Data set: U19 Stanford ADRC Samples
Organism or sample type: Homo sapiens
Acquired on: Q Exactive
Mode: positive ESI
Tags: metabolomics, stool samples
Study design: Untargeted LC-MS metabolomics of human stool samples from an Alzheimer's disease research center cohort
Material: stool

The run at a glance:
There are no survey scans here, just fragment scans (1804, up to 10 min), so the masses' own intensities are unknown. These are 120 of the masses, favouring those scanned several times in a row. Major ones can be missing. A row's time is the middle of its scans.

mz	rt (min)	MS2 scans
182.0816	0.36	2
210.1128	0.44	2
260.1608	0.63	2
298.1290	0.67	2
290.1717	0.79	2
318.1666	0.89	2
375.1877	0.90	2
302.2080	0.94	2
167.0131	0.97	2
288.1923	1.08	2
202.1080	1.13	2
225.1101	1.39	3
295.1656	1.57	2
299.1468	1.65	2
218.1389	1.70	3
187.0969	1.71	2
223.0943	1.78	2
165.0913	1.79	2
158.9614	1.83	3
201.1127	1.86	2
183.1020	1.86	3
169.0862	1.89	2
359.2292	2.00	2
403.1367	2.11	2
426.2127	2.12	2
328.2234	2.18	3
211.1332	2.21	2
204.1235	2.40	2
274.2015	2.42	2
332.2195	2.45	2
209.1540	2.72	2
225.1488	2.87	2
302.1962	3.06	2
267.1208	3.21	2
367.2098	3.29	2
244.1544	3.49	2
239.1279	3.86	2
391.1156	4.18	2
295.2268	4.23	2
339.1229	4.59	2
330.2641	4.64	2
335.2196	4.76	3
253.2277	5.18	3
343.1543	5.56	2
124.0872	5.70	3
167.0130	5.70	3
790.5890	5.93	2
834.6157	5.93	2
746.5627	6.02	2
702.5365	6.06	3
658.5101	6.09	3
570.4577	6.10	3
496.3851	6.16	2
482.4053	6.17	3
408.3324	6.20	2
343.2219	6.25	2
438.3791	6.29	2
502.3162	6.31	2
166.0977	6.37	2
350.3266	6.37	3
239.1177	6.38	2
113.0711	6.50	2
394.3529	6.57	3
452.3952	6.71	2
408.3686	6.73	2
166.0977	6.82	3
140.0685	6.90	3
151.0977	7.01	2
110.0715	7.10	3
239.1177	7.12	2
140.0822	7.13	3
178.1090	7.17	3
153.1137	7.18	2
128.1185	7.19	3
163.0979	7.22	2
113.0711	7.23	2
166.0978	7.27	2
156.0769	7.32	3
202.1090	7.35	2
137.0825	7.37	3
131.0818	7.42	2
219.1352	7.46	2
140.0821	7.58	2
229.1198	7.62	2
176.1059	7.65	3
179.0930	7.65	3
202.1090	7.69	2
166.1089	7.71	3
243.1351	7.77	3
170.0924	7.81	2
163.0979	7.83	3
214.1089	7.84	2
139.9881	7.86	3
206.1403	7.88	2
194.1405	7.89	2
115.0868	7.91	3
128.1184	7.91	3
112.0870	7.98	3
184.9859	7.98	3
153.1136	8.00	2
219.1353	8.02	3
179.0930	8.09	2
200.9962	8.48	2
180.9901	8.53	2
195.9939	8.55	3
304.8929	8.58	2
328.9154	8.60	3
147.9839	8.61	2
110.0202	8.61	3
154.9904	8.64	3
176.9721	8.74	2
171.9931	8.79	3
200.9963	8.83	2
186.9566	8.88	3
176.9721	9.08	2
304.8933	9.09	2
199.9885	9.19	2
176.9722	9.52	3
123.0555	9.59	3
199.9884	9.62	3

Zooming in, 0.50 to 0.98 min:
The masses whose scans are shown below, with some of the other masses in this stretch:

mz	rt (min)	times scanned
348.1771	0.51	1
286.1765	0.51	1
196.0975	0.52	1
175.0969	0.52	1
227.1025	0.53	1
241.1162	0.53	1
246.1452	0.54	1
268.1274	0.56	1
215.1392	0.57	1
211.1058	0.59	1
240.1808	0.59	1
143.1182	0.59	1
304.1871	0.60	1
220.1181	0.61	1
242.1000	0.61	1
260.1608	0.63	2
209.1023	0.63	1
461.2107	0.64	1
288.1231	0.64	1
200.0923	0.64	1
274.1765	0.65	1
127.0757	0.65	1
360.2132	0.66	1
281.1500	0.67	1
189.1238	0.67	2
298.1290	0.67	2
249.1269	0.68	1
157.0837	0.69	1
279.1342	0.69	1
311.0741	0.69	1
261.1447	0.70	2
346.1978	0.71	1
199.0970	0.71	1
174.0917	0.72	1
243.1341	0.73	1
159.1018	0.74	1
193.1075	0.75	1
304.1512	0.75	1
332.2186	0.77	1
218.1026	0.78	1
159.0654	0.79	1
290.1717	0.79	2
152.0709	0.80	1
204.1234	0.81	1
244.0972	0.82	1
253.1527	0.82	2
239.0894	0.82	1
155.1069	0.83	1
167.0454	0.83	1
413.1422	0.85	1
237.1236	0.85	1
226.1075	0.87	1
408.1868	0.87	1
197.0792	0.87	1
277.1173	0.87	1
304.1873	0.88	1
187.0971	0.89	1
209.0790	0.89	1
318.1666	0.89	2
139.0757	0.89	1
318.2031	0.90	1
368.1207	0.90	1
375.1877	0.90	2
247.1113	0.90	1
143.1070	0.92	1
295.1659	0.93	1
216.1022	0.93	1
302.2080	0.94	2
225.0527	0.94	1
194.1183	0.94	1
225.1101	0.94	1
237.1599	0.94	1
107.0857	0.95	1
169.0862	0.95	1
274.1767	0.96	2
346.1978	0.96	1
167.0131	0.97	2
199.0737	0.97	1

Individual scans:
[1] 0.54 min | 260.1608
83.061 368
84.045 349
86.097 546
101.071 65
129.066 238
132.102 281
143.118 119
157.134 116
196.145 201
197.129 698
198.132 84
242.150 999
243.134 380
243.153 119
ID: C11H22N3O4+; most likely C11H21N3O4 as [M+H]+. No structure assigned. (p = 1.00).
Peaks:
- 83.061 = C4H7N2+ (C7H15NO4 lost)
- 84.045 = C4H6NO+ (C7H16N2O3 lost)
- 86.097 = C5H12N+ (C6H10N2O4 lost)
- 101.071 = C4H9N2O+ (C7H13NO3 lost)
- 129.066 = C5H9N2O2+ (C6H13NO2 lost)
- 132.102 = C6H14NO2+ (C5H8N2O2 lost)
- 143.118 = C7H15N2O+ (C4H7NO3 lost)
- 157.134 = C8H17N2O+ (C3H5NO3 lost)
- 196.145 = C10H18N3O+ (CH2O2 + H2O lost)
- 197.129 = C10H17N2O2+ (CH5NO2 lost)
- 242.150 = C11H20N3O3+ (H2O lost)
- 243.134 = C11H19N2O4+ (NH3 lost)
Structure candidates for C11H21N3O4 [M+H]+, most likely first:
- Gln-Ile, CCC(C)C(NC(=O)C(N)CCC(N)=O)C(=O)O 0.10
- Gln-Leu, CC(C)CC(NC(=O)C(N)CCC(N)=O)C(=O)O 0.06
- other 0.84

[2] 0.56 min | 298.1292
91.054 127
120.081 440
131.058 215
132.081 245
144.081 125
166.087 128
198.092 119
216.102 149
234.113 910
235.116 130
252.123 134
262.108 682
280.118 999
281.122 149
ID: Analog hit: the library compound | O=CC(NC(Cc1ccccc1)C(=O)O)C(O)C(O)C(O)CO | [M+H]+ | delta -30.0106 | -CH2O. (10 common, 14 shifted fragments) Ion C14H20NO6+, neutral C14H19NO6. Treat the relationship as a lead only.
Peaks:
- 91.054 = C7H7+
- 120.081 = C8H10N+ (C6H10O6 lost)
- 132.081 = C9H10N+ (C5H10O6 lost)
- 144.081 = C10H10N+ (C4H10O6 lost)
- 166.087 = C9H12NO2+ (C5H8O4 lost)
- 198.092 = C13H12NO+
- 216.102 = C13H14NO2+
- 234.113 = C13H16NO3+ (CH2O2 + H2O lost)
- 252.123 = C13H18NO4+ (CH2O2 lost)
- 262.108 = C14H16NO4+ (2 H2O lost)
- 280.118 = C14H18NO5+ (H2O lost)

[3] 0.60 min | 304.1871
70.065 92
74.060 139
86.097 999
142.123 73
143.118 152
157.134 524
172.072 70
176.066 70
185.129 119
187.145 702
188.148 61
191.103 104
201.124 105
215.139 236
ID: C13H26N3O5+; most likely C13H25N3O5 as [M+H]+. No structure assigned. (p = 0.96).
Peaks:
- 70.065 = C4H8N+
- 74.060 = C3H8NO+
- 86.097 = C5H12N+
- 142.123 = C8H16NO+ (C5H10N2O4 lost)
- 143.118 = C7H15N2O+ (C6H11NO4 lost)
- 157.134 = C8H17N2O+ (C5H9NO4 lost)
- 172.072 = C6H10N3O3+ (C7H16O2 lost)
- 176.066 = C5H10N3O4+ (C8H16O lost)
- 185.129 = C9H17N2O2+ (C4H9NO3 lost)
- 187.145 = C9H19N2O2+ (C4H7NO3 lost)
- 191.103 = C7H15N2O4+ (C6H11NO lost)
- 201.124 = C9H17N2O3+ (C4H9NO2 lost)
- 215.139 = C10H19N2O3+ (C3H7NO2 lost)
Structure candidates for C13H25N3O5 [M+H]+, most likely first:
- Leu-Ala-Thr, CC(C)CC(N)C(=O)NC(C)C(=O)NC(C(=O)O)C(C)O 0.11
- other 0.89

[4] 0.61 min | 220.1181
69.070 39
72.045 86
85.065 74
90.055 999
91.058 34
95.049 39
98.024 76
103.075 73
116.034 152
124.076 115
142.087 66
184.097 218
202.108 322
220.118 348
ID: Putatively pantothenic acid (C9H17NO5, [M+H]+): C(O)(C(=O)NCCC(=O)O)C(C)(C)CO Isomers are not excluded.
Peaks:
- 69.070 = C5H9+ (C4H9NO5 lost)
- 72.045 = C3H6NO+ (C6H12O4 lost)
- 85.065 = C5H9O+ (C4H9NO4 lost)
- 90.055 = C3H8NO2+ (C6H10O3 lost)
- 95.049 = C6H7O+
- 98.024 = C4H4NO2+
- 103.075 = C5H11O2+ (C4H7NO3 lost)
- 116.034 = C4H6NO3+ (C5H12O2 lost)
- 124.076 = C7H10NO+
- 142.087 = C7H12NO2+ (C2H6O3 lost)
- 184.097 = C9H14NO3+ (2 H2O lost)
- 202.108 = C9H16NO4+ (H2O lost)
- 220.118 = C9H18NO5+ precursor

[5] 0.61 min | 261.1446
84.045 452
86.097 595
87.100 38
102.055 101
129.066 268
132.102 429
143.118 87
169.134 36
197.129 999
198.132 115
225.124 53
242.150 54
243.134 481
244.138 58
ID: C11H21N2O5+; most likely C11H20N2O5 as [M+H]+. No structure assigned. (p = 0.99).
Peaks:
- 84.045 = C4H6NO+ (C7H15NO4 lost)
- 86.097 = C5H12N+ (C6H9NO5 lost)
- 102.055 = C4H8NO2+ (C7H13NO3 lost)
- 129.066 = C5H9N2O2+ (C6H12O3 lost)
- 132.102 = C6H14NO2+ (C5H7NO3 lost)
- 143.118 = C7H15N2O+ (C4H6O4 lost)
- 197.129 = C10H17N2O2+ (CH2O2 + H2O lost)
- 225.124 = C11H17N2O3+ (2 H2O lost)
- 243.134 = C11H19N2O4+ (H2O lost)
Structure candidates for C11H20N2O5 [M+H]+, most likely first:
- glutamylisoleucine, CCC(C)C(NC(=O)C(N)CCC(=O)O)C(=O)O 0.43
- Glu-Leu, CC(C)CC(NC(=O)C(N)CCC(=O)O)C(=O)O 0.03
- gamma-Glu-Ile, CCC(C)C(NC(=O)CCC(N)C(=O)O)C(=O)O 0.03
- other 0.51

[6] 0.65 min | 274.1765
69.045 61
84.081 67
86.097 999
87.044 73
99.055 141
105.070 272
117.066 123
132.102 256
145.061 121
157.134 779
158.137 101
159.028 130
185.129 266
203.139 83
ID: C12H24N3O4+; most likely C12H23N3O4 as [M+H]+. No structure assigned. (p = 0.96).
Peaks:
- 69.045 = C3H5N2+
- 84.081 = C5H10N+ (C7H14N2O4 lost)
- 86.097 = C5H12N+ (C7H12N2O4 lost)
- 87.044 = C4H7O2+ (C8H17N3O2 lost)
- 99.055 = C4H7N2O+ (C8H17NO3 lost)
- 105.070 = C8H9+
- 117.066 = C4H9N2O2+ (C8H15NO2 lost)
- 132.102 = C6H14NO2+ (C6H10N2O2 lost)
- 145.061 = C5H9N2O3+ (C7H15NO lost)
- 157.134 = C8H17N2O+ (C4H7NO3 lost)
- 185.129 = C9H17N2O2+ (C3H7NO2 lost)
- 203.139 = C9H19N2O3+ (C3H5NO lost)
Structure candidates for C12H23N3O4 [M+H]+, most likely first:
- Ala-Leu-Ala, CC(C)CC(NC(=O)C(C)N)C(=O)NC(C)C(=O)O 0.17
- Ala-Ile-Ala, CCC(C)C(NC(=O)C(C)N)C(=O)NC(C)C(=O)O 0.10
- Ala-Ala-Ile, CCC(C)C(NC(=O)C(C)NC(=O)C(C)N)C(=O)O 0.07
- Leu-Ala-Ala, CC(C)CC(N)C(=O)NC(C)C(=O)NC(C)C(=O)O 0.04
- other 0.62

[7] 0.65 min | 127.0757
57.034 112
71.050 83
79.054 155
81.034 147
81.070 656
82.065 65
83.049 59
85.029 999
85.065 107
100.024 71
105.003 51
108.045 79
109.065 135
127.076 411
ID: The ion is C7H11O2+. (p = 1.00).
Peaks:
- 57.034 = C3H5O+ (C4H6O lost)
- 71.050 = C4H7O+ (C3H4O lost)
- 79.054 = C6H7+ (CH4O2 lost)
- 81.034 = C5H5O+ (C2H6O lost)
- 81.070 = C6H9+ (CH2O2 lost)
- 83.049 = C5H7O+ (C2H4O lost)
- 85.029 = C4H5O2+ (C3H6 lost)
- 85.065 = C5H9O+ (C2H2O lost)
- 109.065 = C7H9O+ (H2O lost)
- 127.076 = C7H11O2+ precursor

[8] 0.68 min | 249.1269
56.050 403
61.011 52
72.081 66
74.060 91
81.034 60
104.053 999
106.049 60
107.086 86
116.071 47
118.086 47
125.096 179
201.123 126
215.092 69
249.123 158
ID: Formula C10H20N2O3S, ion [M+H]+. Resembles met-val (CSCCC(N)C(=O)NC(C(=O)O)C(C)C) but not peak for peak; possibly an isomer.
Peaks:
- 56.050 = C3H6N+ (C7H15NO3S lost)
- 61.011 = C2H5S+ (C8H16N2O3 lost)
- 72.081 = C4H10N+ (C6H11NO3S lost)
- 74.060 = C3H8NO+ (C7H13NO2S lost)
- 104.053 = C4H10NS+ (C6H11NO3 lost)
- 116.071 = C5H10NO2+ (C5H11NOS lost)
- 118.086 = C5H12NO2+ (C5H9NOS lost)
- 201.123 = C9H17N2O3+ (CH4S lost)

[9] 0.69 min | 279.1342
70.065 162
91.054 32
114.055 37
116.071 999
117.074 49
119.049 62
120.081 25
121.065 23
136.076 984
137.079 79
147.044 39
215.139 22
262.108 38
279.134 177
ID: Neutral formula C14H18N2O4 ([M+H]+); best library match tyrosyl-proline, SMILES NC(Cc1ccc(O)cc1)C(=O)N1CCCC1C(=O)O.
Peaks:
- 70.065 = C4H8N+ pyrrolinium (proline/pyrrolidine immonium)
- 91.054 = C7H7+ benzyl/tropylium
- 114.055 = C5H8NO2+ (C9H11NO2 lost)
- 116.071 = C5H10NO2+ (C9H9NO2 lost)
- 119.049 = C8H7O+ (C6H12N2O3 lost)
- 120.081 = C8H10N+ phenylalanine immonium
- 121.065 = C8H9O+ (C6H10N2O3 lost)
- 136.076 = C8H10NO+ tyrosine immonium
- 147.044 = C9H7O2+ (C5H12N2O2 lost)
- 262.108 = C14H16NO4+ (NH3 lost)
- 279.134 = C14H19N2O4+ precursor

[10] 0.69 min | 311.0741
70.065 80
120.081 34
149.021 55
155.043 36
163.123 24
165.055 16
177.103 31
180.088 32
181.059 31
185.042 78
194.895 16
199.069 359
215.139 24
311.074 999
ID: Losses from the precursor: C6H10O5 to 149.021. By mass alone: 120.081 C8H10N+, 70.065 C4H8N+. Possible markers: 70.065 (proline immonium).

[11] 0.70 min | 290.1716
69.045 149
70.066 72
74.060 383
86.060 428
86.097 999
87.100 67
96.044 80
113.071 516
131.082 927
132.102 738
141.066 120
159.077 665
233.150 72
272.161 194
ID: C12H24N3O5+; most likely C12H23N3O5 as [M+H]+. No structure assigned. (p = 0.98).
Peaks:
- 69.045 = C3H5N2+
- 70.066 = C4H8N+
- 74.060 = C3H8NO+
- 86.060 = C4H8NO+
- 86.097 = C5H12N+
- 96.044 = C5H6NO+ (C7H18N2O4 lost)
- 113.071 = C5H9N2O+ (C7H15NO4 lost)
- 131.082 = C5H11N2O2+ (C7H13NO3 lost)
- 132.102 = C6H14NO2+ (C6H10N2O3 lost)
- 141.066 = C6H9N2O2+ (C6H15NO3 lost)
- 159.077 = C6H11N2O3+ (C6H13NO2 lost)
- 233.150 = C10H21N2O4+ (C2H3NO lost)
- 272.161 = C12H22N3O4+ (H2O lost)
Structure candidates for C12H23N3O5 [M+H]+, most likely first:
- Gly-Thr-Leu, CC(C)CC(NC(=O)C(NC(=O)CN)C(C)O)C(=O)O 0.12
- Ser-Ala-Leu, CC(C)CC(NC(=O)C(C)NC(=O)C(N)CO)C(=O)O 0.03
- other 0.85

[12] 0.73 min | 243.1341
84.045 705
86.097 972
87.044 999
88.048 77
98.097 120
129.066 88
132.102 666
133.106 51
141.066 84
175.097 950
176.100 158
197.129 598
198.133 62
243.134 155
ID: Elutes with scan 5, and the two masses fit one molecule, C11H20N2O5, as [M+H]+ there and [M+H-H2O]+ here. So this ion is probably C11H19N2O4+.
Peaks:
- 84.045 = C4H6NO+ (C7H13NO3 lost)
- 86.097 = C5H12N+ (C6H7NO4 lost)
- 87.044 = C4H7O2+ (C7H12N2O2 lost)
- 98.097 = C6H12N+ (C5H7NO4 lost)
- 129.066 = C5H9N2O2+ (C6H10O2 lost)
- 132.102 = C6H14NO2+ (C5H5NO2 lost)
- 141.066 = C6H9N2O2+ (C5H10O2 lost)
- 175.097 = C8H15O4+ (C3H4N2 lost)
- 197.129 = C10H17N2O2+ (CH2O2 lost)
- 243.134 = C11H19N2O4+ precursor

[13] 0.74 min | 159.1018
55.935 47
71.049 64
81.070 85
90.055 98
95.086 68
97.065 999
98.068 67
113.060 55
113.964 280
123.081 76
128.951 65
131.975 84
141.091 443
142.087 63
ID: The ion is C8H15O3+. (p = 0.99).
Peaks:
- 71.049 = C4H7O+ (C4H8O2 lost)
- 81.070 = C6H9+ (C2H6O3 lost)
- 95.086 = C7H11+ (CH2O2 + H2O lost)
- 97.065 = C6H9O+ (C2H6O2 lost)
- 113.060 = C6H9O2+ (C2H6O lost)
- 123.081 = C8H11O+ (2 H2O lost)
- 141.091 = C8H13O2+ (H2O lost)

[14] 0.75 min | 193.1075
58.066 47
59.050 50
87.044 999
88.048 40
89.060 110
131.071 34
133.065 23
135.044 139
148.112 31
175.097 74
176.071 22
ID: C8H17O5+; most likely C8H16O5 as [M+H]+. No structure assigned. (p = 0.95).
Peaks:
- 59.050 = C3H7O+ (C5H10O4 lost)
- 87.044 = C4H7O2+ (C4H10O3 lost)
- 89.060 = C4H9O2+ (C4H8O3 lost)
- 175.097 = C8H15O4+ (H2O lost)

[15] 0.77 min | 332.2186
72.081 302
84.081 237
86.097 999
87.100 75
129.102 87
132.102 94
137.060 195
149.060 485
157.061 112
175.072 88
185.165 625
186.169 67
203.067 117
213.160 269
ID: C15H30N3O5+; most likely C15H29N3O5 as [M+H]+. No structure assigned. (p = 0.94).
Peaks:
- 72.081 = C4H10N+
- 84.081 = C5H10N+
- 86.097 = C5H12N+
- 129.102 = C6H13N2O+
- 132.102 = C6H14NO2+
- 137.060 = C8H9O2+
- 149.060 = C9H9O2+
- 157.061 = C6H9N2O3+ (C9H21NO2 lost)
- 175.072 = C6H11N2O4+ (C9H19NO lost)
- 185.165 = C10H21N2O+ (C5H9NO4 lost)
- 203.067 = C7H11N2O5+ (C8H19N lost)
- 213.160 = C11H21N2O2+ (C4H9NO3 lost)
Structure candidates for C15H29N3O5 [M+H]+, most likely first:
- Leu-Val-Thr, CC(C)CC(N)C(=O)NC(C(=O)NC(C(=O)O)C(C)O)C(C)C 0.08
- Ile-Val-Thr, CCC(C)C(N)C(=O)NC(C(=O)NC(C(=O)O)C(C)O)C(C)C 0.03
- other 0.89

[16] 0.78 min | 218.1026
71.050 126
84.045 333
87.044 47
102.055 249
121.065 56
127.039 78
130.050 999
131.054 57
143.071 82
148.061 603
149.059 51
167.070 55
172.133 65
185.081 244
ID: C9H16NO5+; most likely C9H15NO5 as [M+H]+. No structure assigned. (p = 0.94).
Peaks:
- 71.050 = C4H7O+ (C5H9NO4 lost)
- 84.045 = C4H6NO+ (C5H10O4 lost)
- 87.044 = C4H7O2+ (C5H9NO3 lost)
- 102.055 = C4H8NO2+ (C5H8O3 lost)
- 121.065 = C8H9O+
- 127.039 = C6H7O3+ (C3H9NO2 lost)
- 130.050 = C5H8NO3+ (C4H8O2 lost)
- 143.071 = C7H11O3+ (C2H5NO2 lost)
- 148.061 = C5H10NO4+ (C4H6O lost)
Structure candidates for C9H15NO5 [M+H]+, most likely first:
- 2-(butanoylamino)pentanedioic acid, CCCC(=O)NC(CCC(=O)O)C(=O)O 0.42
- other 0.58

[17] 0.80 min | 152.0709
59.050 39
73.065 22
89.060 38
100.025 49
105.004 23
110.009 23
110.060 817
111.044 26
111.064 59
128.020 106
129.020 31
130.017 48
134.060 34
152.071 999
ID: Likely Acetaminophen, CC(=O)Nc1ccc(O)cc1 or a close isomer (C8H9NO2, [M+H]+). (p = 0.88).
Peaks:
- 59.050 = C3H7O+ (C5H3NO lost)
- 110.060 = C6H8NO+ (C2H2O lost)
- 134.060 = C8H8NO+ (H2O lost)
- 152.071 = C8H10NO2+ precursor
Structure candidates for C8H9NO2 [M+H]+, most likely first:
- Acetaminophen, CC(=O)Nc1ccc(O)cc1 0.27
- other 0.73

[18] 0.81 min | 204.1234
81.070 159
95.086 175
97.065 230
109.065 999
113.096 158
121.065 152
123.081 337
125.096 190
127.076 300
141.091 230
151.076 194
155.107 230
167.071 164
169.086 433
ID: The ion is C9H18NO4+. (p = 1.00).
Peaks:
- 81.070 = C6H9+ (C3H9NO4 lost)
- 95.086 = C7H11+ (C2H7NO4 lost)
- 97.065 = C6H9O+ (C3H9NO3 lost)
- 109.065 = C7H9O+
- 113.096 = C7H13O+ (C2H5NO3 lost)
- 121.065 = C8H9O+
- 123.081 = C8H11O+
- 125.096 = C8H13O+ (CH5NO3 lost)
- 127.076 = C7H11O2+ (C2H7NO2 lost)
- 141.091 = C8H13O2+ (CH5NO2 lost)
- 151.076 = C9H11O2+ (2 H2O + NH3 lost)
- 169.086 = C9H13O3+ (H2O + NH3 lost)

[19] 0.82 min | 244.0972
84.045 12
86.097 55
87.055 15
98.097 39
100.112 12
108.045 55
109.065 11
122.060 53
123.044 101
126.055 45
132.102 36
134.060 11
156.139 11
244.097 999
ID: C14H14NO3+; most likely C14H13NO3 as [M+H]+. No structure assigned. (p = 0.73).
Peaks:
- 84.045 = C4H6NO+ (C10H8O2 lost)
- 108.045 = C6H6NO+ (C8H8O2 lost)
- 109.065 = C7H9O+ (C7H5NO2 lost)
- 122.060 = C7H8NO+ (C7H6O2 lost)
- 123.044 = C7H7O2+ (C7H7NO lost)
- 126.055 = C6H8NO2+ (C8H6O lost)
- 134.060 = C8H8NO+ (C6H6O2 lost)
- 244.097 = C14H14NO3+ precursor

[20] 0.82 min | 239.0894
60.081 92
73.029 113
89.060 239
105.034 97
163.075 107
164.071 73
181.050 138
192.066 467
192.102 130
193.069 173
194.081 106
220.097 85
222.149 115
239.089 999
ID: Ion formula probably C10H16NaO5+. Another ion of the same compound would help confirm this.

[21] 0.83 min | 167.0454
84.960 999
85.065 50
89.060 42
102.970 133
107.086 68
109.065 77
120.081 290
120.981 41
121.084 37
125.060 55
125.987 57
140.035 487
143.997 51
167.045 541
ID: C7H7N2O3+; most likely C7H6N2O3 as [M+H]+. No structure assigned. Much of the strong signal is not assigned to this ion.

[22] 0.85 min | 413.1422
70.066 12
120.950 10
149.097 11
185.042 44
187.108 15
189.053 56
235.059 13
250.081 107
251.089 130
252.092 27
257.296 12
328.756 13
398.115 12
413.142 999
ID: [M+Na]+ of C17H26O10; a weak lead is COc1cc(CC(O)CO)cc(OC)c1OC1OC(CO)C(O)C(O)C1O or something close to it. (p = 0.60).
Peaks:
- 149.097 = C10H13O+
- 185.042 = C6H10NaO5+
- 189.053 = C9H10NaO3+
- 235.059 = C10H12NaO5+ (C7H14O5 lost)
- 250.081 = C11H15NaO5+•
- 251.089 = C11H16NaO5+ (C6H10O5 lost)
- 413.142 = C17H26NaO10+ precursor

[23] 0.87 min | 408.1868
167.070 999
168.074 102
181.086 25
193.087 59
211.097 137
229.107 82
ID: Comes out with scan 22, and together they fit one molecule, C17H26O10, as [M+Na]+ there and [M+NH4]+ here. [M+NH4]+ of C17H26O10; a weak lead is COc1cc(CC(O)CO)cc(OC)c1OC1OC(CO)C(O)C(O)C1O or something close to it. (p = 0.53).
Peaks:
- 167.070 = C9H11O3+
- 193.087 = C11H13O3+
- 211.097 = C11H15O4+ (C6H15NO6 lost)
- 229.107 = C11H17O5+ (C6H13NO5 lost)

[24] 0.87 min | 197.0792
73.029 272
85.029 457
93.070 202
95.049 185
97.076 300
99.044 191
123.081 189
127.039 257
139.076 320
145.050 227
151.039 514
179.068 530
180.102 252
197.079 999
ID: Losses from the precursor: H2O to 179.068. By mass alone: 145.050 C6H9O4+, 127.039 C6H7O3+, 99.044 C5H7O2+, 95.049 C6H7O+, 93.070 C7H9+, 85.029 C4H5O2+, 73.029 C3H5O2+.

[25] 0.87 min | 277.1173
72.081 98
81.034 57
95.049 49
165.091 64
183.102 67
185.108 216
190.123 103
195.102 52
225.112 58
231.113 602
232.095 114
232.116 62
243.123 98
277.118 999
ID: Ion formula probably C14H17N2O4+. (p = 0.71).
Peaks:
- 72.081 = C4H10N+
- 81.034 = C5H5O+ (C9H12N2O3 lost)
- 95.049 = C6H7O+ (C8H10N2O3 lost)
- 165.091 = C10H13O2+ (C4H4N2O2 lost)
- 183.102 = C10H15O3+ (C4H2N2O lost)
- 185.108 = C12H13N2+ (C2H4O4 lost)
- 190.123 = C12H16NO+ (C2HNO3 lost)
- 195.102 = C11H15O3+ (C3H2N2O lost)
- 231.113 = C13H15N2O2+ (CH2O2 lost)
- 277.118 = C14H17N2O4+ precursor

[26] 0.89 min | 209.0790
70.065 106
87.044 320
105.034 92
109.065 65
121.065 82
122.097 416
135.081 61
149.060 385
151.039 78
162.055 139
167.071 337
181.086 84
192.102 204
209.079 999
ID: By mass alone: 121.065 C8H9O+, 109.065 C7H9O+, 87.044 C4H7O2+, 70.065 C4H8N+. Possible markers: 70.065 (proline immonium).

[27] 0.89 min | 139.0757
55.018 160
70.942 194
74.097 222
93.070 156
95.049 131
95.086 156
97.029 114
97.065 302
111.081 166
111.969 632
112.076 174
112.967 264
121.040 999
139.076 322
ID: The ion is C8H11O2+. A better scan would help confirm this.

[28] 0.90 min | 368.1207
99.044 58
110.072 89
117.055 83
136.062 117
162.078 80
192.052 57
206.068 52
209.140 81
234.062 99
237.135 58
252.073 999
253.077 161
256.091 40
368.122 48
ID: C14H18N5O7+; most likely C14H17N5O7 as [M+H]+. No structure assigned. (p = 0.98).
Peaks:
- 99.044 = C5H7O2+
- 110.072 = C5H8N3+
- 117.055 = C5H9O3+
- 136.062 = C5H6N5+
- 162.078 = C7H8N5+
- 192.052 = C7H6N5O2+ (C7H12O5 lost)
- 206.068 = C8H8N5O2+ (C6H10O5 lost)
- 234.062 = C9H8N5O3+ (C5H10O4 lost)
- 237.135 = C11H17N4O2+ (C3HNO5 lost)
- 252.073 = C9H10N5O4+ (C5H8O3 lost)
- 368.122 = C14H18N5O7+ precursor
Structure candidates for C14H17N5O7 [M+H]+, most likely first:
- O=C(O)CC(Nc1ncnc2c1ncn2C1CC(O)C(CO)O1)C(=O)O (in silico) 0.21
- other 0.79

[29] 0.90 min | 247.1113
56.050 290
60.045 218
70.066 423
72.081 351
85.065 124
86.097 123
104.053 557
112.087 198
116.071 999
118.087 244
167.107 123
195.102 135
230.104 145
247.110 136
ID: Likely Methionylproline, CSCCC(N)C(=O)N1CCCC1C(=O)O or a close isomer (C10H18N2O3S, [M+H]+). (p = 0.72).
Peaks:
- 56.050 = C3H6N+ (C7H13NO3S lost)
- 60.045 = C2H6NO+ (C8H13NO2S lost)
- 70.066 = C4H8N+ (C6H11NO3S lost)
- 72.081 = C4H10N+ (C6H9NO3S lost)
- 85.065 = C5H9O+ (C5H10N2O2S lost)
- 86.097 = C5H12N+ (C5H7NO3S lost)
- 104.053 = C4H10NS+ (C6H9NO3 lost)
- 116.071 = C5H10NO2+ (C5H9NOS lost)
- 118.087 = C5H12NO2+ (C5H7NOS lost)
- 167.107 = C10H15O2+ (H4N2OS lost)
- 247.110 = C10H19N2O3S+ precursor

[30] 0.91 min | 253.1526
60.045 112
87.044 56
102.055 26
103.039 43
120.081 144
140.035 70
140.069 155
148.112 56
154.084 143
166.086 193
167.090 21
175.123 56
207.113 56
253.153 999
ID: C11H22N2NaO3+; most likely C11H22N2O3 as [M+Na]+. No structure assigned. (p = 0.95). Likely class: Carboxylic acids and derivatives.
Peaks:
- 60.045 = C2H6NO+ (C9H16NNaO2 lost)
- 87.044 = C4H7O2+ (C7H15N2NaO lost)
- 102.055 = C4H8NO2+ (C7H14NNaO lost)
- 103.039 = C4H7O3+ (C7H15N2Na lost)
- 120.081 = C8H10N+
- 140.069 = C5H11NNaO2+ (C6H11NO lost)
- 148.112 = C10H14N+
- 154.084 = C6H13NNaO2+ (C5H9NO lost)
- 166.086 = C9H12NO2+
- 175.123 = C11H15N2+
- 253.153 = C11H22N2NaO3+ precursor
Structure candidates for C11H22N2O3 [M+Na]+, most likely first:
- ValylIsoleucine, CCC(C)C(NC(=O)C(N)C(C)C)C(=O)O 0.05
- Valylleucine, CC(C)CC(NC(=O)C(N)C(C)C)C(=O)O 0.04
- H-Ile-Val-OH, CCC(C)C(N)C(=O)NC(C(=O)O)C(C)C 0.03
- Leucylvaline, CC(C)CC(N)C(=O)NC(C(=O)O)C(C)C 0.03
- other 0.85

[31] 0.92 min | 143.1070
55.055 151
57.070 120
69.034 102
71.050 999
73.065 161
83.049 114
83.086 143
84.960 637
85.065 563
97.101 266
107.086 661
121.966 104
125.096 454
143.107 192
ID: C8H15O2+; most likely C8H14O2 as [M+H]+. No structure assigned. (p = 0.88).
Peaks:
- 55.055 = C4H7+ (C4H8O2 lost)
- 57.070 = C4H9+ (C4H6O2 lost)
- 69.034 = C4H5O+ (C4H10O lost)
- 71.050 = C4H7O+ (C4H8O lost)
- 73.065 = C4H9O+ (C4H6O lost)
- 83.049 = C5H7O+ (C3H8O lost)
- 83.086 = C6H11+ (C2H4O2 lost)
- 85.065 = C5H9O+ (C3H6O lost)
- 97.101 = C7H13+ (CH2O2 lost)
- 107.086 = C8H11+ (2 H2O lost)
- 125.096 = C8H13O+ (H2O lost)
- 143.107 = C8H15O2+ precursor

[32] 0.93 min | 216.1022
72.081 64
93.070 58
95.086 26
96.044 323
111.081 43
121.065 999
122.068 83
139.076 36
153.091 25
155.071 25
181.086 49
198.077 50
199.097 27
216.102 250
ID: Ion formula probably C13H14NO2+. (p = 0.86).
Peaks:
- 93.070 = C7H9+ (C6H5NO2 lost)
- 96.044 = C5H6NO+ (C8H8O lost)
- 111.081 = C7H11O+ (C6H3NO lost)
- 121.065 = C8H9O+ (C5H5NO lost)
- 216.102 = C13H14NO2+ precursor

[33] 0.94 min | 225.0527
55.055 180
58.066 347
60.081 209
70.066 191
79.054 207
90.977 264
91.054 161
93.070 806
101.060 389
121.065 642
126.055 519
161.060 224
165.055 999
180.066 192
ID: By mass alone: 126.055 C6H8NO2+, 121.065 C8H9O+, 101.060 C5H9O2+, 91.054 C7H7+, 79.054 C6H7+, 70.066 C4H8N+, 60.081 C3H10N+, 58.066 C3H8N+, 55.055 C4H7+. Possible markers: 91.054 (benzyl or tropylium), 70.066 (proline immonium).

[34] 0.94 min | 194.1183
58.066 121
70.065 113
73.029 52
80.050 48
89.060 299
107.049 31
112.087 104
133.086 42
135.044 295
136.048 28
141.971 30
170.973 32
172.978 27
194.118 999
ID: Ion formula probably C11H16NO2+. (p = 0.59).
Peaks:
- 58.066 = C3H8N+ (C8H8O2 lost)
- 70.065 = C4H8N+ (C7H8O2 lost)
- 73.029 = C3H5O2+ (C8H11N lost)
- 80.050 = C5H6N+ (C6H10O2 lost)
- 107.049 = C7H7O+ (C4H9NO lost)
- 135.044 = C8H7O2+ (C3H9N lost)
- 194.118 = C11H16NO2+ precursor

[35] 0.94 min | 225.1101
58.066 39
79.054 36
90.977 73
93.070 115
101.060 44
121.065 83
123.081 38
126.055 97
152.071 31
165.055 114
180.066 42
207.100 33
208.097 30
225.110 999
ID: Losses from the precursor: H2O to 207.100. By mass alone: 152.071 C8H10NO2+, 101.060 C5H9O2+, 58.066 C3H8N+.

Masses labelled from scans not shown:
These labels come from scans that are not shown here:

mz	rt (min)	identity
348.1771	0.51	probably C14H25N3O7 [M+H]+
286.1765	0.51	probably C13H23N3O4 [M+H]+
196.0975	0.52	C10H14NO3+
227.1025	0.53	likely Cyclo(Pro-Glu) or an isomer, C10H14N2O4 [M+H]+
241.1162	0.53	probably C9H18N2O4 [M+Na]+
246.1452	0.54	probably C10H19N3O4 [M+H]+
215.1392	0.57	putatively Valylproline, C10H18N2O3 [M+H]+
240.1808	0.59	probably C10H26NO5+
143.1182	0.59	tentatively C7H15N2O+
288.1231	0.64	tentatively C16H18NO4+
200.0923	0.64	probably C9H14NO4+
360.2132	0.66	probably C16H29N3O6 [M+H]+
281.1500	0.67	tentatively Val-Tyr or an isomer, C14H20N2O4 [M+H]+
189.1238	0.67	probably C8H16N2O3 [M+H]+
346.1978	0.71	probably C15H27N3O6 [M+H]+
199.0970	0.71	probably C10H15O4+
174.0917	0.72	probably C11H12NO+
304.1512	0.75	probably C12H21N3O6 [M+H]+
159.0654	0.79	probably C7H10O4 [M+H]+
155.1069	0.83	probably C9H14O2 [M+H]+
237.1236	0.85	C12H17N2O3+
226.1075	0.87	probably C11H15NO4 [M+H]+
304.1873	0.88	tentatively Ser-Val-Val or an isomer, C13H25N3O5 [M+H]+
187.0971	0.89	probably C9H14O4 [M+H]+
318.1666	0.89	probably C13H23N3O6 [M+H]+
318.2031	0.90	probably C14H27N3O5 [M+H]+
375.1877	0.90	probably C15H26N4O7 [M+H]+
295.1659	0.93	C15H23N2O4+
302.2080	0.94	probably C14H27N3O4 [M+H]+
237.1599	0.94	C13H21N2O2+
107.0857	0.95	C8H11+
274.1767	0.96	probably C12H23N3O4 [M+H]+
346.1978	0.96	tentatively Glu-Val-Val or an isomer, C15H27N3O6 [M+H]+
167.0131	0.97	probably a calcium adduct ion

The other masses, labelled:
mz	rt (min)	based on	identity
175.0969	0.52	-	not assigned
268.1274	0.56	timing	probably [M+Na]+ of the molecule that gives 246.1452 (C10H19N3O4)
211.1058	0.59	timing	probably [M+Na]+ of the molecule that gives 189.1238 (C8H16N2O3)
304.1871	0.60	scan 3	probably C13H25N3O5 [M+H]+
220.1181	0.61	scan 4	putatively pantothenic acid, C9H17NO5 [M+H]+
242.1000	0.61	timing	probably [M+Na]+ of the molecule that gives 220.1181 (putatively pantothenic acid)
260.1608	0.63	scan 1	probably C11H21N3O4 [M+H]+
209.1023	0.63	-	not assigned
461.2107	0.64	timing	probably [2M+Na]+ of the molecule that gives 220.1181 (putatively pantothenic acid)
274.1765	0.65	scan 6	probably C12H23N3O4 [M+H]+
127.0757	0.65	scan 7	C7H11O2+
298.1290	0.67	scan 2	probably C14H19NO6 [M+H]+
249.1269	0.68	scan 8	tentatively met-val or an isomer, C10H20N2O3S [M+H]+
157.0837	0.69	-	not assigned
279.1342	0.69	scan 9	putatively tyrosyl-proline, C14H18N2O4 [M+H]+
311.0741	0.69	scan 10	not assigned
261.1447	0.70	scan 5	probably C11H20N2O5 [M+H]+
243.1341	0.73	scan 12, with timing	probably [M+H-H2O]+ of the molecule that gives 261.1447 (C11H20N2O5)
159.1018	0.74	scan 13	C8H15O3+
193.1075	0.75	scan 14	probably C8H16O5 [M+H]+
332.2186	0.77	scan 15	probably C15H29N3O5 [M+H]+
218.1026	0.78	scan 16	probably C9H15NO5 [M+H]+
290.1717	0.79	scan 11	probably C12H23N3O5 [M+H]+
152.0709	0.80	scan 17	likely Acetaminophen or an isomer, C8H9NO2 [M+H]+
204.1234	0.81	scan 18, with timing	probably [M+NH4]+ of the molecule that gives 187.0971 (C9H14O4)
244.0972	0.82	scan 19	probably C14H13NO3 [M+H]+
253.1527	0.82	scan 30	probably C11H22N2O3 [M+Na]+
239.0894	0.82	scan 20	tentatively C10H16NaO5+
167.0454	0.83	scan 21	probably C7H6N2O3 [M+H]+ (the spectrum may be mixed)
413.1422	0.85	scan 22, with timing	probably [M+Na]+ of the molecule that gives 408.1868 (tentatively COc1cc(CC(O)CO)cc(OC)c1OC1OC(CO)C(O)C(O)C1O or an isomer)
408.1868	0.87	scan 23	tentatively COc1cc(CC(O)CO)cc(OC)c1OC1OC(CO)C(O)C(O)C1O or an isomer, C17H26O10 [M+NH4]+
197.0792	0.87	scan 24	not assigned
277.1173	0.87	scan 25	tentatively C14H17N2O4+
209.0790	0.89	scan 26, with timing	probably [M+Na]+ of the molecule that gives 187.0971 (C9H14O4)
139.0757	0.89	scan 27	probably C8H11O2+
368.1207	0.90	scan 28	probably C14H17N5O7 [M+H]+
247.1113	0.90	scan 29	likely Methionylproline or an isomer, C10H18N2O3S [M+H]+
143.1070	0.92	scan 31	probably C8H14O2 [M+H]+
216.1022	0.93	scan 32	tentatively C13H14NO2+
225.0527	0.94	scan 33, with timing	probably [M+K]+ of the molecule that gives 187.0971 (C9H14O4)
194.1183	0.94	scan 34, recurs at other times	tentatively C11H16NO2+ (perhaps background, or a peak's tail)
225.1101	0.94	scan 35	not assigned
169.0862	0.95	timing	probably [M+H-H2O]+ of the molecule that gives 187.0971 (C9H14O4)
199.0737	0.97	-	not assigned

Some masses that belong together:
- At 0.54 min, 2 masses probably come from one molecule, C10H19N3O4: 246.1452 [M+H]+ and 268.1274 [M+Na]+.
- At 0.61 min, 3 masses probably come from one molecule, putatively pantothenic acid (C9H17NO5): 220.1181 [M+H]+, 242.1000 [M+Na]+ and 461.2107 [2M+Na]+.
- At 0.67 min, 2 masses probably come from one molecule, C8H16N2O3: 189.1238 [M+H]+ and 211.1058 [M+Na]+.
- At 0.70 min, 2 masses probably come from one molecule, C11H20N2O5: 261.1447 [M+H]+ and 243.1341 [M+H-H2O]+.
- At 0.87 min, 2 masses probably come from one molecule, tentatively COc1cc(CC(O)CO)cc(OC)c1OC1OC(CO)C(O)C(O)C1O or an isomer (C17H26O10): 408.1868 [M+NH4]+ and 413.1422 [M+Na]+.
- At 0.89 min, 5 masses probably come from one molecule, C9H14O4: 187.0971 [M+H]+, 209.0790 [M+Na]+, 204.1234 [M+NH4]+, 225.0527 [M+K]+ and 169.0862 [M+H-H2O]+.